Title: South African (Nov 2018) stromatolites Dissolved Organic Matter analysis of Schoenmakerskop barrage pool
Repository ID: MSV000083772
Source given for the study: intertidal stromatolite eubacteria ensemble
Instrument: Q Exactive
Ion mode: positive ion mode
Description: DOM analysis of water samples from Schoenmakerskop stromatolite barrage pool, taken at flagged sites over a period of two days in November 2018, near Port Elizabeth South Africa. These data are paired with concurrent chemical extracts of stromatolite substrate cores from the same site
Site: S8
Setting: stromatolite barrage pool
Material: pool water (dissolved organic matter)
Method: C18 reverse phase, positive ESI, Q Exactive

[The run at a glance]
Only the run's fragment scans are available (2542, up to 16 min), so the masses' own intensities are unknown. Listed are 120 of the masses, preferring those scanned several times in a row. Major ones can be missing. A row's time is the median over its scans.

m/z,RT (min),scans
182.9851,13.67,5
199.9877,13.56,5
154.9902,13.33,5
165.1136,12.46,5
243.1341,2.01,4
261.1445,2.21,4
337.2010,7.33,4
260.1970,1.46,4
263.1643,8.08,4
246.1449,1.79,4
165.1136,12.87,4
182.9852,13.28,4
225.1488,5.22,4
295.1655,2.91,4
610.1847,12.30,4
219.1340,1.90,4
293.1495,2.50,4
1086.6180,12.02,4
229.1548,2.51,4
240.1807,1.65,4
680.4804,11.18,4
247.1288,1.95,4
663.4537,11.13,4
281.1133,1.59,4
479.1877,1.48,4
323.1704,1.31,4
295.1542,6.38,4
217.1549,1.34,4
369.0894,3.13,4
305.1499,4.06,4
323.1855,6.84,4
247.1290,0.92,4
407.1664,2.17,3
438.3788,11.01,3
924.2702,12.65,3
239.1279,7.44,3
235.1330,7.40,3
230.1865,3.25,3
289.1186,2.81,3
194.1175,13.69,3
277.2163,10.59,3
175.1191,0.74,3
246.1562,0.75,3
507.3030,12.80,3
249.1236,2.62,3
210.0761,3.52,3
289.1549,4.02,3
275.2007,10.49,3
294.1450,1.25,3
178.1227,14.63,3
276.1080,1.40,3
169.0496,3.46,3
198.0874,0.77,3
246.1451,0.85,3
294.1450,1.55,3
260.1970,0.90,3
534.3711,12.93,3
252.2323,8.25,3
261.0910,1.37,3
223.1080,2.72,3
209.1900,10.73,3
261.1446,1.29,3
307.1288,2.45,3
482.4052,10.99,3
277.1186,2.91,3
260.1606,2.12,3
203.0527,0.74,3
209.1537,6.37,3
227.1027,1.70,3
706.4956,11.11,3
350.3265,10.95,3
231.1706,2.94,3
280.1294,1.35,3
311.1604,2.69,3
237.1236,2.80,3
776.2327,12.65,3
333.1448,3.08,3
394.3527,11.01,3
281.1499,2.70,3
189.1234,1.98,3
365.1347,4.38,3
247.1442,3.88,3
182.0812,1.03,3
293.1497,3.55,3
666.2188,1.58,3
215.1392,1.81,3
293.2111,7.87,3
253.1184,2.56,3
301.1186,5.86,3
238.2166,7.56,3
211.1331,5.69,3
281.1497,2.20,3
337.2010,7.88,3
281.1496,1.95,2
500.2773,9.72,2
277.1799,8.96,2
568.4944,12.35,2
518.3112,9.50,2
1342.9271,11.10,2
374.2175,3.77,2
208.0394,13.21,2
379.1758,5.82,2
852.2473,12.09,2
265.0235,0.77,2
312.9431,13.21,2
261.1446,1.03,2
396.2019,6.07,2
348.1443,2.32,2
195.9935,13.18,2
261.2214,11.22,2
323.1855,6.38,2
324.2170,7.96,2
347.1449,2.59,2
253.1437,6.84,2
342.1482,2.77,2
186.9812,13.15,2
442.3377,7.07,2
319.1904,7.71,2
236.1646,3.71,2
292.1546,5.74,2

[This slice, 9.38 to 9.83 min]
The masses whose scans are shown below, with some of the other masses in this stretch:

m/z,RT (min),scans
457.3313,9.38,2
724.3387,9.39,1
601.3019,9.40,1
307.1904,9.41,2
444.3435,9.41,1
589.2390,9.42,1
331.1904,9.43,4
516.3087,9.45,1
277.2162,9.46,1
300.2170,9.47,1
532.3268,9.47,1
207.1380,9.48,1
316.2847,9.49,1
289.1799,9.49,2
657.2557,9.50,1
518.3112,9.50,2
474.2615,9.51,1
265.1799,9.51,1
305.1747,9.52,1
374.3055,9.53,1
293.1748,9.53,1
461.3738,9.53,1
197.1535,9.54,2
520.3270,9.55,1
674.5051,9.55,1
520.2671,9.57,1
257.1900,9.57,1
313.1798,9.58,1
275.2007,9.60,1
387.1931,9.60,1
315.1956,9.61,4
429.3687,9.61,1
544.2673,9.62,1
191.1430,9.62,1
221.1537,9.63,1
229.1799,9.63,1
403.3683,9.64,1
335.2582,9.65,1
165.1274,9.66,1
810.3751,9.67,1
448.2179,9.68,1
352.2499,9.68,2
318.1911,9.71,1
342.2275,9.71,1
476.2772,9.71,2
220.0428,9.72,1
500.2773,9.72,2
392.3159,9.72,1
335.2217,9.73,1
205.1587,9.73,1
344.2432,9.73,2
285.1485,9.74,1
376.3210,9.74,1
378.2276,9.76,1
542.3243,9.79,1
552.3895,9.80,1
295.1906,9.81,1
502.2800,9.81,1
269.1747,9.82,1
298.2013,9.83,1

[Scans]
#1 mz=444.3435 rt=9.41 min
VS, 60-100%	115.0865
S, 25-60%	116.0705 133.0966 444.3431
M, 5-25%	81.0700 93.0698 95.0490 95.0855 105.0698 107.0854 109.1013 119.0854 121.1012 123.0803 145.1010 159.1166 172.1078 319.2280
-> C23H46N3O5+; most likely C23H45N3O5 as [M+H]+. No structure assigned. Confidence 0.97.
Assigned peaks: 444.3431 C23H46N3O5+ precursor | 172.1078 C7H14N3O2+ | 159.1166 C12H15+ | 145.1010 C11H13+ | 123.0803 C8H11O+ | 119.0854 C9H11+ | 116.0705 C5H10NO2+ | 115.0865 C5H11N2O+ | 109.1013 C8H13+ | 107.0854 C8H11+ | 105.0698 C8H9+ | 95.0855 C7H11+ | 95.0490 C6H7O+ | 93.0698 C7H9+ | 81.0700 C6H9+
Candidates for C23H45N3O5 [M+H]+, with the chance of each: CCCCCCCCCCCCCC(O)CC(=O)NCC(=O)NC(CCCN)C(=O)O (in silico), p=0.21 | something else, p=0.79

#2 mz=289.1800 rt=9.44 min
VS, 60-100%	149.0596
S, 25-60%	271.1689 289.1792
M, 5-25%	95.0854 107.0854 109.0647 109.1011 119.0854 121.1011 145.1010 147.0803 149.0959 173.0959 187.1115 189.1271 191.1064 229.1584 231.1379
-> The ion is C18H25O3+. Confidence 1.00.
Assigned peaks: 289.1792 C18H25O3+ precursor | 271.1689 C18H23O2+ (loss of H2O) | 231.1379 C15H19O2+ (loss of C3H6O) | 229.1584 C16H21O+ (loss of C2H4O2) | 191.1064 C12H15O2+ (loss of C6H10O) | 189.1271 C13H17O+ | 187.1115 C13H15O+ | 173.0959 C12H13O+ | 149.0959 C10H13O+ | 149.0596 C9H9O2+ | 147.0803 C10H11O+ | 145.1010 C11H13+ | 119.0854 C9H11+ | 109.1011 C8H13+ | 109.0647 C7H9O+ | 107.0854 C8H11+ | 95.0854 C7H11+

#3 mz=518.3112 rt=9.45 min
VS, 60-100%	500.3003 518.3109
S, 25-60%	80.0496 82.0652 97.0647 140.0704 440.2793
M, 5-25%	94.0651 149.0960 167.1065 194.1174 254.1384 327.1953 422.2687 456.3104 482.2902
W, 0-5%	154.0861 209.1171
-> The ion is C29H44NO7+. Confidence 0.98.
Assigned peaks: 518.3109 C29H44NO7+ precursor | 500.3003 C29H42NO6+ (loss of H2O) | 482.2902 C29H40NO5+ (loss of 2 H2O) | 456.3104 C28H42NO4+ (loss of CH2O3) | 440.2793 C27H38NO4+ (loss of C2H6O3) | 422.2687 C27H36NO3+ | 327.1953 C21H27O3+ | 254.1384 C13H20NO4+ | 209.1171 C12H17O3+ | 194.1174 C11H16NO2+ | 167.1065 C10H15O2+ | 154.0861 C8H12NO2+ | 149.0960 C10H13O+ | 140.0704 C7H10NO2+ | 97.0647 C6H9O+ | 94.0651 C6H8N+ | 82.0652 C5H8N+ | 80.0496 C5H6N+

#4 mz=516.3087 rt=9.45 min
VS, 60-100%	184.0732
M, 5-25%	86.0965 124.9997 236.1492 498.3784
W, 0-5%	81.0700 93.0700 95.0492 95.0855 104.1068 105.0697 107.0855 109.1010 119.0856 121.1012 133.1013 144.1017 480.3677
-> [M+H]+ of LPC 18:4, C26H46NO7P. Confidence 0.90.
Assigned peaks: 184.0732 C5H15NO4P+ | 124.9997 C2H6O4P+ | 86.0965 C5H12N+

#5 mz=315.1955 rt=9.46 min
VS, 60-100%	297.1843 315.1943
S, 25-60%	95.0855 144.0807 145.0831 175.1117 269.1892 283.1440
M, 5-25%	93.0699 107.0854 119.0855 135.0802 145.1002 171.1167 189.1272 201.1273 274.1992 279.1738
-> The ion is C20H27O3+. Confidence 1.00.
Assigned peaks: 315.1943 C20H27O3+ precursor | 297.1843 C20H25O2+ (loss of H2O) | 279.1738 C20H23O+ (loss of 2 H2O) | 269.1892 C19H25O+ (loss of CH2O2) | 201.1273 C14H17O+ | 189.1272 C13H17O+ | 175.1117 C12H15O+ | 171.1167 C13H15+ | 145.1002 C11H13+ | 135.0802 C9H11O+ | 119.0855 C9H11+ | 107.0854 C8H11+ | 95.0855 C7H11+ | 93.0699 C7H9+

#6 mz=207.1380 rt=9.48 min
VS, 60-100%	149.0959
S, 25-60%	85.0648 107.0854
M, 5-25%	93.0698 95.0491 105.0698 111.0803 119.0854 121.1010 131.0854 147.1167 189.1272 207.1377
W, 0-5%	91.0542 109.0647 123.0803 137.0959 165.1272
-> The ion is C13H19O2+. Confidence 1.00.
Assigned peaks: 207.1377 C13H19O2+ precursor | 189.1272 C13H17O+ (loss of H2O) | 165.1272 C11H17O+ (loss of C2H2O) | 149.0959 C10H13O+ (loss of C3H6O) | 147.1167 C11H15+ (loss of C2H4O2) | 137.0959 C9H13O+ (loss of C4H6O) | 131.0854 C10H11+ (loss of C3H8O2) | 123.0803 C8H11O+ (loss of C5H8O) | 119.0854 C9H11+ (loss of C4H8O2) | 111.0803 C7H11O+ (loss of C6H8O) | 109.0647 C7H9O+ (loss of C6H10O) | 107.0854 C8H11+ | 105.0698 C8H9+ | 95.0491 C6H7O+ | 93.0698 C7H9+ | 91.0542 C7H7+ | 85.0648 C5H9O+

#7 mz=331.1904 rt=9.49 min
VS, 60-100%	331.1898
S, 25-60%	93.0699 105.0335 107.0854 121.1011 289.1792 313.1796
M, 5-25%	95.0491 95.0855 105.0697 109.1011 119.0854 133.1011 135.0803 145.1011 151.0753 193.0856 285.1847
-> The ion is C20H27O4+. Confidence 1.00.
Assigned peaks: 331.1898 C20H27O4+ precursor | 313.1796 C20H25O3+ (loss of H2O) | 289.1792 C18H25O3+ (loss of C2H2O) | 285.1847 C19H25O2+ (loss of CH2O2) | 193.0856 C11H13O3+ | 151.0753 C9H11O2+ | 145.1011 C11H13+ | 135.0803 C9H11O+ | 119.0854 C9H11+ | 109.1011 C8H13+ | 107.0854 C8H11+ | 105.0697 C8H9+ | 105.0335 C7H5O+ | 95.0855 C7H11+ | 95.0491 C6H7O+ | 93.0699 C7H9+

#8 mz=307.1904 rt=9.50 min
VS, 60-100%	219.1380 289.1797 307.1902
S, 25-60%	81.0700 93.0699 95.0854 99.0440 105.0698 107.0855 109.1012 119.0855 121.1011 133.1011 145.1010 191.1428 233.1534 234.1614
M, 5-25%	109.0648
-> The ion is C18H27O4+. Confidence 1.00.
Assigned peaks: 307.1902 C18H27O4+ precursor | 289.1797 C18H25O3+ (loss of H2O) | 234.1614 C15H22O2+• | 233.1534 C15H21O2+ (loss of C3H6O2) | 219.1380 C14H19O2+ (loss of C4H8O2) | 191.1428 C13H19O+ | 145.1010 C11H13+ | 119.0855 C9H11+ | 109.1012 C8H13+ | 109.0648 C7H9O+ | 107.0855 C8H11+ | 105.0698 C8H9+ | 99.0440 C5H7O2+ | 95.0854 C7H11+ | 93.0699 C7H9+ | 81.0700 C6H9+

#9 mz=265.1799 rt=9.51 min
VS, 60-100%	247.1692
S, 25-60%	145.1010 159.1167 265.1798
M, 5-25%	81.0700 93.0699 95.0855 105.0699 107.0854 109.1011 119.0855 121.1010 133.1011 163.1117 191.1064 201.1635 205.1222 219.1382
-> C16H25O3+; most likely C16H24O3 as [M+H]+. No structure assigned. Confidence 0.87.
Assigned peaks: 265.1798 C16H25O3+ precursor | 247.1692 C16H23O2+ (loss of H2O) | 219.1382 C14H19O2+ (loss of C2H6O) | 205.1222 C13H17O2+ (loss of C3H8O) | 201.1635 C15H21+ (loss of CH2O2 + H2O) | 191.1064 C12H15O2+ (loss of C4H10O) | 163.1117 C11H15O+ | 159.1167 C12H15+ | 145.1010 C11H13+ | 119.0855 C9H11+ | 109.1011 C8H13+ | 107.0854 C8H11+ | 105.0699 C8H9+ | 95.0855 C7H11+ | 93.0699 C7H9+ | 81.0700 C6H9+

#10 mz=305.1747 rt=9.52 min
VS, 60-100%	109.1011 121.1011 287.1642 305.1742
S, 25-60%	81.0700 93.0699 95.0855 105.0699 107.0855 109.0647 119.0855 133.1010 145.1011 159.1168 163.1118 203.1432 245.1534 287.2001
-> The ion is C18H25O4+. Confidence 1.00.
Assigned peaks: 305.1742 C18H25O4+ precursor | 287.1642 C18H23O3+ (loss of H2O) | 245.1534 C16H21O2+ (loss of C2H4O2) | 203.1432 C14H19O+ | 163.1118 C11H15O+ | 159.1168 C12H15+ | 145.1011 C11H13+ | 119.0855 C9H11+ | 109.1011 C8H13+ | 109.0647 C7H9O+ | 107.0855 C8H11+ | 105.0699 C8H9+ | 95.0855 C7H11+ | 93.0699 C7H9+ | 81.0700 C6H9+

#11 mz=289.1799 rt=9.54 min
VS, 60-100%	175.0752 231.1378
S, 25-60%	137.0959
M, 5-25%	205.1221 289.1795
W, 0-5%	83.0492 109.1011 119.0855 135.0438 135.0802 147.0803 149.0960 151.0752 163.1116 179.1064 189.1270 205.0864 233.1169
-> The ion is C18H25O3+. Confidence 1.00.
Assigned peaks: 289.1795 C18H25O3+ precursor | 231.1378 C15H19O2+ (loss of C3H6O) | 205.1221 C13H17O2+ (loss of C5H8O) | 175.0752 C11H11O2+ | 137.0959 C9H13O+

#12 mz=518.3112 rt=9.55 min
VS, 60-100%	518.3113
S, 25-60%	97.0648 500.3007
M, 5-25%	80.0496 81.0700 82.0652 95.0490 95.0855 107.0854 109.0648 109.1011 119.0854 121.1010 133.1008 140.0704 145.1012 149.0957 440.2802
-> The ion is C29H44NO7+. Confidence 0.97.
Assigned peaks: 518.3113 C29H44NO7+ precursor | 500.3007 C29H42NO6+ (loss of H2O) | 440.2802 C27H38NO4+ (loss of C2H6O3) | 149.0957 C10H13O+ | 145.1012 C11H13+ | 140.0704 C7H10NO2+ | 119.0854 C9H11+ | 109.1011 C8H13+ | 109.0648 C7H9O+ | 107.0854 C8H11+ | 97.0648 C6H9O+ | 95.0855 C7H11+ | 95.0490 C6H7O+ | 82.0652 C5H8N+ | 81.0700 C6H9+ | 80.0496 C5H6N+

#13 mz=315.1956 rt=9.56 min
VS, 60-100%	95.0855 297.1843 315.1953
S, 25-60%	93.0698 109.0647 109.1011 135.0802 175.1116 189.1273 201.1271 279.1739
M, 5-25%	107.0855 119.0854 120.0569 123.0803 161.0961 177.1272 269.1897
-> The ion is C20H27O3+. Confidence 1.00.
Assigned peaks: 315.1953 C20H27O3+ precursor | 297.1843 C20H25O2+ (loss of H2O) | 279.1739 C20H23O+ (loss of 2 H2O) | 269.1897 C19H25O+ (loss of CH2O2) | 201.1271 C14H17O+ | 189.1273 C13H17O+ | 177.1272 C12H17O+ | 175.1116 C12H15O+ | 161.0961 C11H13O+ | 135.0802 C9H11O+ | 123.0803 C8H11O+ | 120.0569 C8H8O+• | 119.0854 C9H11+ | 109.1011 C8H13+ | 109.0647 C7H9O+ | 107.0855 C8H11+ | 95.0855 C7H11+ | 93.0698 C7H9+

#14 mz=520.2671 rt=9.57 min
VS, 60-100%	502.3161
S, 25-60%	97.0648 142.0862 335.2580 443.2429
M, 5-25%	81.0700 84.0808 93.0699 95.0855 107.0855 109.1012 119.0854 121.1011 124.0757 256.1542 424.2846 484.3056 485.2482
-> Fragments with one fitting formula: 142.0862 C7H12NO2+, 124.0757 C7H10NO+, 119.0854 C9H11+, 109.1012 C8H13+, 107.0855 C8H11+, 97.0648 C6H9O+, 95.0855 C7H11+, 93.0699 C7H9+, 84.0808 C5H10N+, 81.0700 C6H9+.

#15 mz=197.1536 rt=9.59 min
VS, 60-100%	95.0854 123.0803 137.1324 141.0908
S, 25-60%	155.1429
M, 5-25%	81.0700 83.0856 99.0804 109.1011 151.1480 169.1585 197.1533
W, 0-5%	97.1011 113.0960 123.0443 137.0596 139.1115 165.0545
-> The ion is C12H21O2+. Confidence 1.00.
Assigned peaks: 197.1533 C12H21O2+ precursor | 169.1585 C11H21O+ (loss of CO) | 155.1429 C10H19O+ (loss of C2H2O) | 151.1480 C11H19+ (loss of CH2O2) | 141.0908 C8H13O2+ (loss of C4H8) | 137.1324 C10H17+ (loss of C2H4O2) | 123.0803 C8H11O+ (loss of C4H10O) | 109.1011 C8H13+ (loss of C4H8O2) | 99.0804 C6H11O+ (loss of C6H10O) | 95.0854 C7H11+ | 83.0856 C6H11+ | 81.0700 C6H9+

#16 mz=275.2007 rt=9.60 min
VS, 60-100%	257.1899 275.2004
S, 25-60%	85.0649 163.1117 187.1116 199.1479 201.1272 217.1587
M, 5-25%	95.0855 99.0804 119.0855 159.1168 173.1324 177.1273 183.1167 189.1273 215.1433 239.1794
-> The ion is C18H27O2+. Confidence 1.00.
Assigned peaks: 275.2004 C18H27O2+ precursor | 257.1899 C18H25O+ (loss of H2O) | 239.1794 C18H23+ (loss of 2 H2O) | 217.1587 C15H21O+ (loss of C3H6O) | 215.1433 C15H19O+ (loss of C3H8O) | 201.1272 C14H17O+ (loss of C4H10O) | 199.1479 C15H19+ (loss of C3H8O2) | 189.1273 C13H17O+ (loss of C5H10O) | 187.1116 C13H15O+ (loss of C5H12O) | 177.1273 C12H17O+ (loss of C6H10O) | 173.1324 C13H17+ | 163.1117 C11H15O+ | 159.1168 C12H15+ | 119.0855 C9H11+ | 99.0804 C6H11O+ | 95.0855 C7H11+ | 85.0649 C5H9O+

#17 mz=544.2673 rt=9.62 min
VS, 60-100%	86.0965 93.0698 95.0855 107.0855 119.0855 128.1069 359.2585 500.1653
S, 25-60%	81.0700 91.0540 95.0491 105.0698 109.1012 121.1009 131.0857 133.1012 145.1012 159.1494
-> Candidate ion formulas, none certain: C26H43NO9P+, score 0.58. If C26H43NO9P+: peaks explained: 359.2585 C23H35O3+, 145.1012 C11H13+, 131.0857 C10H11+, 128.1069 C7H14NO+, 119.0855 C9H11+, 109.1012 C8H13+, 107.0855 C8H11+, 105.0698 C8H9+, 95.0855 C7H11+, 95.0491 C6H7O+, 93.0698 C7H9+, 91.0540 C7H7+, 86.0965 C5H12N+, 81.0700 C6H9+.

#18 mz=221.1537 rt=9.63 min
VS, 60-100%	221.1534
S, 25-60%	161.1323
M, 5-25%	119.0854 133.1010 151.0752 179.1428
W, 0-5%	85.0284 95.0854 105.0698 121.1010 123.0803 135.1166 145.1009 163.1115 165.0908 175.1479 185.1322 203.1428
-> The ion is C14H21O2+. Confidence 1.00.
Assigned peaks: 221.1534 C14H21O2+ precursor | 203.1428 C14H19O+ (loss of H2O) | 185.1322 C14H17+ (loss of 2 H2O) | 179.1428 C12H19O+ (loss of C2H2O) | 175.1479 C13H19+ (loss of CH2O2) | 165.0908 C10H13O2+ (loss of C4H8) | 163.1115 C11H15O+ (loss of C3H6O) | 161.1323 C12H17+ (loss of C2H4O2) | 151.0752 C9H11O2+ (loss of C5H10) | 145.1009 C11H13+ (loss of C3H8O2) | 135.1166 C10H15+ (loss of C4H6O2) | 123.0803 C8H11O+ (loss of C6H10O) | 119.0854 C9H11+ | 105.0698 C8H9+ | 95.0854 C7H11+ | 85.0284 C4H5O2+

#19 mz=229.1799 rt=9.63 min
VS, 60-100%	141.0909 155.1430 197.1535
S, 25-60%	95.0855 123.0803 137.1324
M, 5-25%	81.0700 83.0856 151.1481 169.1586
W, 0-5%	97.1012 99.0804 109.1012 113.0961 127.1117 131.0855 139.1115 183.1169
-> C13H25O3+; most likely C13H24O3 as [M+H]+. No structure assigned. Confidence 0.99.
Assigned peaks: 197.1535 C12H21O2+ (loss of CH4O) | 169.1586 C11H21O+ (loss of C2H4O2) | 155.1430 C10H19O+ (loss of C3H6O2) | 151.1481 C11H19+ (loss of C2H6O3) | 141.0909 C8H13O2+ (loss of C5H12O) | 137.1324 C10H17+ (loss of C3H8O3) | 123.0803 C8H11O+ | 99.0804 C6H11O+ | 95.0855 C7H11+ | 83.0856 C6H11+ | 81.0700 C6H9+

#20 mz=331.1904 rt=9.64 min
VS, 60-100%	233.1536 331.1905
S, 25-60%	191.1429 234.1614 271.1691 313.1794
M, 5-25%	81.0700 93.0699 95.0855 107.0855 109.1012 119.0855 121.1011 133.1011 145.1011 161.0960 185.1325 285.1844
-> The ion is C20H27O4+. Confidence 0.99.
Assigned peaks: 331.1905 C20H27O4+ precursor | 313.1794 C20H25O3+ (loss of H2O) | 285.1844 C19H25O2+ (loss of CH2O2) | 271.1691 C18H23O2+ (loss of C2H4O2) | 234.1614 C15H22O2+• | 233.1536 C15H21O2+ (loss of C5H6O2) | 191.1429 C13H19O+ | 185.1325 C14H17+ | 161.0960 C11H13O+ | 145.1011 C11H13+ | 119.0855 C9H11+ | 109.1012 C8H13+ | 107.0855 C8H11+ | 95.0855 C7H11+ | 93.0699 C7H9+ | 81.0700 C6H9+

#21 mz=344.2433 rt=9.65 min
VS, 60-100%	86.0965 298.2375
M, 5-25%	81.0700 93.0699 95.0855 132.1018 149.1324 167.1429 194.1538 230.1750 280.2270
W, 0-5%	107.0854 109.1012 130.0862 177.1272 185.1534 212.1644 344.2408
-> C18H34NO5+; most likely C18H33NO5 as [M+H]+. No structure assigned. Confidence 0.96.
Assigned peaks: 344.2408 C18H34NO5+ precursor | 298.2375 C17H32NO3+ (loss of CH2O2) | 280.2270 C17H30NO2+ (loss of CH2O2 + H2O) | 230.1750 C12H24NO3+ | 212.1644 C12H22NO2+ | 194.1538 C12H20NO+ | 185.1534 C11H21O2+ | 167.1429 C11H19O+ | 149.1324 C11H17+ | 132.1018 C6H14NO2+ | 109.1012 C8H13+ | 107.0854 C8H11+ | 95.0855 C7H11+ | 93.0699 C7H9+ | 86.0965 C5H12N+ | 81.0700 C6H9+

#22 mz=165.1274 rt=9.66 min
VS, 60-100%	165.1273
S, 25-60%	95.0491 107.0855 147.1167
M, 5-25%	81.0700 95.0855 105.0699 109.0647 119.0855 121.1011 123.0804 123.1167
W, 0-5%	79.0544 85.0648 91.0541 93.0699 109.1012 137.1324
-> The ion is C11H17O+. Confidence 1.00.
Assigned peaks: 165.1273 C11H17O+ precursor | 147.1167 C11H15+ (loss of H2O) | 123.1167 C9H15+ (loss of C2H2O) | 123.0804 C8H11O+ (loss of C3H6) | 119.0855 C9H11+ (loss of C2H6O) | 109.0647 C7H9O+ (loss of C4H8) | 107.0855 C8H11+ (loss of C3H6O) | 105.0699 C8H9+ (loss of C3H8O) | 95.0855 C7H11+ (loss of C4H6O) | 95.0491 C6H7O+ (loss of C5H10) | 93.0699 C7H9+ (loss of C4H8O) | 91.0541 C7H7+ (loss of C4H10O) | 85.0648 C5H9O+ (loss of C6H8) | 81.0700 C6H9+ (loss of C5H8O) | 79.0544 C6H7+ (loss of C5H10O)

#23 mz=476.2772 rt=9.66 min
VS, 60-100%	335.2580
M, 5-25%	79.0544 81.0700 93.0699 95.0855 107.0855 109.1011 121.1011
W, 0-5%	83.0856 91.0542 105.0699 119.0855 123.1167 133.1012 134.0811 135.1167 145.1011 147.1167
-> [M+H]+ of LPE 18:3, C23H42NO7P (rule-based lipid annotation).
Assigned peaks: 335.2580 C21H35O3+ | 135.1167 C10H15+ | 134.0811 C5H12NO3+ | 119.0855 C9H11+ | 109.1011 C8H13+ | 107.0855 C8H11+ | 95.0855 C7H11+ | 93.0699 C7H9+ | 81.0700 C6H9+ | 79.0544 C6H7+

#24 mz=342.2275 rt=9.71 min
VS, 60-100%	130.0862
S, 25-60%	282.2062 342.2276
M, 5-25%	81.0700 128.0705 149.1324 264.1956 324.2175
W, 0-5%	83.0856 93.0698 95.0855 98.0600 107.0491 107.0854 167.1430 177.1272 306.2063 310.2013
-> The ion is C18H32NO5+. Confidence 0.99. Likely class: Carboxylic acids and derivatives.
Assigned peaks: 342.2276 C18H32NO5+ precursor | 324.2175 C18H30NO4+ (loss of H2O) | 310.2013 C17H28NO4+ (loss of CH4O) | 306.2063 C18H28NO3+ (loss of 2 H2O) | 282.2062 C16H28NO3+ (loss of C2H4O2) | 264.1956 C16H26NO2+ (loss of C2H6O3) | 177.1272 C12H17O+ | 149.1324 C11H17+ | 130.0862 C6H12NO2+ | 128.0705 C6H10NO2+ | 107.0491 C7H7O+ | 98.0600 C5H8NO+ | 95.0855 C7H11+ | 81.0700 C6H9+

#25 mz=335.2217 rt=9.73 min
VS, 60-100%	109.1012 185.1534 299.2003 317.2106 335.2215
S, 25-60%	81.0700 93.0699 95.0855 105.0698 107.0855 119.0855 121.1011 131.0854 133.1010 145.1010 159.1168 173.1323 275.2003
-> The ion is C20H31O4+. Confidence 1.00.
Assigned peaks: 335.2215 C20H31O4+ precursor | 317.2106 C20H29O3+ (loss of H2O) | 299.2003 C20H27O2+ (loss of 2 H2O) | 275.2003 C18H27O2+ (loss of C2H4O2) | 185.1534 C11H21O2+ | 173.1323 C13H17+ | 159.1168 C12H15+ | 145.1010 C11H13+ | 131.0854 C10H11+ | 119.0855 C9H11+ | 109.1012 C8H13+ | 107.0855 C8H11+ | 105.0698 C8H9+ | 95.0855 C7H11+ | 93.0699 C7H9+ | 81.0700 C6H9+
Candidates for C20H32O5 [M+H-H2O]+, with the chance of each: Thromboxane A2, CCCCCC(O)C=CC1OC2CC(O2)C1CC=CCCCC(=O)O, p=0.12 | C=C1CCC2OC2(C)CCC2CC(OC(=O)C2C)C(C)(O)CCC1O, p=0.04 | something else, p=0.84

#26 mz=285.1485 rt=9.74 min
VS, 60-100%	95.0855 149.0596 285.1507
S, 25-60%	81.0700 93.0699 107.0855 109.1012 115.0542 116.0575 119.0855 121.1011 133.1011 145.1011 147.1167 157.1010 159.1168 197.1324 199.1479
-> Losses from the precursor: C3H2O3 to 199.1479. Fragments with one fitting formula: 159.1168 C12H15+, 157.1010 C12H13+, 147.1167 C11H15+, 145.1011 C11H13+, 119.0855 C9H11+, 115.0542 C9H7+, 109.1012 C8H13+, 107.0855 C8H11+, 95.0855 C7H11+, 93.0699 C7H9+, 81.0700 C6H9+.

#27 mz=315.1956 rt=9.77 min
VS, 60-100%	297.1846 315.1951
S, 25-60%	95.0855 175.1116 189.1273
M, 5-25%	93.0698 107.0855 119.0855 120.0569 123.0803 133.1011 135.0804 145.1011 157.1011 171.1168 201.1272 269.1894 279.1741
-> The ion is C20H27O3+. Confidence 1.00.
Assigned peaks: 315.1951 C20H27O3+ precursor | 297.1846 C20H25O2+ (loss of H2O) | 279.1741 C20H23O+ (loss of 2 H2O) | 269.1894 C19H25O+ (loss of CH2O2) | 201.1272 C14H17O+ | 189.1273 C13H17O+ | 175.1116 C12H15O+ | 171.1168 C13H15+ | 157.1011 C12H13+ | 145.1011 C11H13+ | 135.0804 C9H11O+ | 123.0803 C8H11O+ | 120.0569 C8H8O+• | 119.0855 C9H11+ | 107.0855 C8H11+ | 95.0855 C7H11+ | 93.0698 C7H9+

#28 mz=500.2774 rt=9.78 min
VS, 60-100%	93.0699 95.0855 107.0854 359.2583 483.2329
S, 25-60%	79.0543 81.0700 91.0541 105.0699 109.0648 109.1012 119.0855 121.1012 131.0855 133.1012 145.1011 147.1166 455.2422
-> Level 3: LPE 20:5 | C25H42NO7P | [M+H]+.
Assigned peaks: 455.2422 C23H38NO6P+• | 359.2583 C23H35O3+ | 147.1166 C11H15+ | 145.1011 C11H13+ | 131.0855 C10H11+ | 119.0855 C9H11+ | 109.1012 C8H13+ | 109.0648 C7H9O+ | 107.0854 C8H11+ | 105.0699 C8H9+ | 95.0855 C7H11+ | 93.0699 C7H9+ | 91.0541 C7H7+ | 81.0700 C6H9+ | 79.0543 C6H7+

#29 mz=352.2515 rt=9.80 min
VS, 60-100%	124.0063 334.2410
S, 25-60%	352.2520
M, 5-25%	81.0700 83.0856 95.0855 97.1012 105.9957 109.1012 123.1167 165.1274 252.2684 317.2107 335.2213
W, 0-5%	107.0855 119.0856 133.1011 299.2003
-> C17H38NO4S+; most likely C17H37NO4S as [M+H]+. No structure assigned. Confidence 0.94.
Assigned peaks: 352.2520 C17H38NO4S+ precursor | 334.2410 C17H36NO3S+ (loss of H2O) | 252.2684 C17H34N+ | 165.1274 C11H17O+ | 124.0063 C2H6NO3S+ | 123.1167 C9H15+ | 109.1012 C8H13+ | 107.0855 C8H11+ | 105.9957 C2H4NO2S+ | 97.1012 C7H13+ | 95.0855 C7H11+ | 83.0856 C6H11+ | 81.0700 C6H9+

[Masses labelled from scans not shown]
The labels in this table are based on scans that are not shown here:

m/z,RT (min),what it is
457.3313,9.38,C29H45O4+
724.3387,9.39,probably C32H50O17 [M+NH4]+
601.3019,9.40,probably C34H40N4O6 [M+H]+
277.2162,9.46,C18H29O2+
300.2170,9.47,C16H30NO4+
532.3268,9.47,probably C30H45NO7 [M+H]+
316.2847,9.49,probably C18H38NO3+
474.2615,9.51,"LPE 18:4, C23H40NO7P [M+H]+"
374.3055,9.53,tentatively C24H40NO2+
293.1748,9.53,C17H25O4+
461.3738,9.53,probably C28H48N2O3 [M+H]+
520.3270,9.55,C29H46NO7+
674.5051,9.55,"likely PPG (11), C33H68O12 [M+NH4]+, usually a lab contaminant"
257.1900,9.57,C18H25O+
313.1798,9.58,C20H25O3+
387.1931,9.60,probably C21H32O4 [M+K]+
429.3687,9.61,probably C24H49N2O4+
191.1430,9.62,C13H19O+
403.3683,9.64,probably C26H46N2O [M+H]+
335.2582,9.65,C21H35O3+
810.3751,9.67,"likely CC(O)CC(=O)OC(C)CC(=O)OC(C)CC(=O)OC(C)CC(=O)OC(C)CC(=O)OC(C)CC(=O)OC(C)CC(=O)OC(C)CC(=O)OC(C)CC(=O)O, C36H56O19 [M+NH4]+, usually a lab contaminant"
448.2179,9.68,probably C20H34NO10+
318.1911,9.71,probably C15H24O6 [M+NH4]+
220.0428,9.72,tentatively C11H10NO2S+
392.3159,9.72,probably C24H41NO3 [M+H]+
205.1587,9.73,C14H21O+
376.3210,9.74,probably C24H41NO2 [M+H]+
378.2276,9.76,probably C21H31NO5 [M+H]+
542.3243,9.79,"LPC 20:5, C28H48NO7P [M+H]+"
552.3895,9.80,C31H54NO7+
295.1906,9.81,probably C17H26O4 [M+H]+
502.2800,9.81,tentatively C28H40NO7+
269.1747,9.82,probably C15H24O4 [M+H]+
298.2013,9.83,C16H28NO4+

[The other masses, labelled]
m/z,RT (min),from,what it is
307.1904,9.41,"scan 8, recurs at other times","C18H27O4+ (perhaps background, or a peak's tail)"
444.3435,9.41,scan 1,probably C23H45N3O5 [M+H]+
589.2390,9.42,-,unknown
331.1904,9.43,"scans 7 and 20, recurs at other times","C20H27O4+ (perhaps background, or a peak's tail)"
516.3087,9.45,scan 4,"LPC 18:4, C26H46NO7P [M+H]+"
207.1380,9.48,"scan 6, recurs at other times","C13H19O2+ (perhaps background, or a peak's tail)"
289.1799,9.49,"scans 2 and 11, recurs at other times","C18H25O3+ (perhaps background, or a peak's tail)"
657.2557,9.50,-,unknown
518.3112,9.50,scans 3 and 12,C29H44NO7+
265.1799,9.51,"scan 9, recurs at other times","probably C16H24O3 [M+H]+ (perhaps background, or a peak's tail)"
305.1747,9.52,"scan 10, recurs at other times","C18H25O4+ (perhaps background, or a peak's tail)"
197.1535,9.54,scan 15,C12H21O2+
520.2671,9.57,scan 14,unknown
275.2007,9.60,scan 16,C18H27O2+
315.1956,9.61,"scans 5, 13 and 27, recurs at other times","C20H27O3+ (perhaps background, or a peak's tail)"
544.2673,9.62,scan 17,unknown
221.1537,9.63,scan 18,C14H21O2+
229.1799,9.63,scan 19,probably C13H24O3 [M+H]+
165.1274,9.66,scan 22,C11H17O+
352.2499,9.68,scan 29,probably C17H37NO4S [M+H]+
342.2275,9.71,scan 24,C18H32NO5+
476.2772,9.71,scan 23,"LPE 18:3, C23H42NO7P [M+H]+"
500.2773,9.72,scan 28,"LPE 20:5, C25H42NO7P [M+H]+"
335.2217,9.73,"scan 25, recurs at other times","C20H31O4+ (perhaps background, or a peak's tail)"
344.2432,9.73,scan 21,probably C18H33NO5 [M+H]+
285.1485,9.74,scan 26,unknown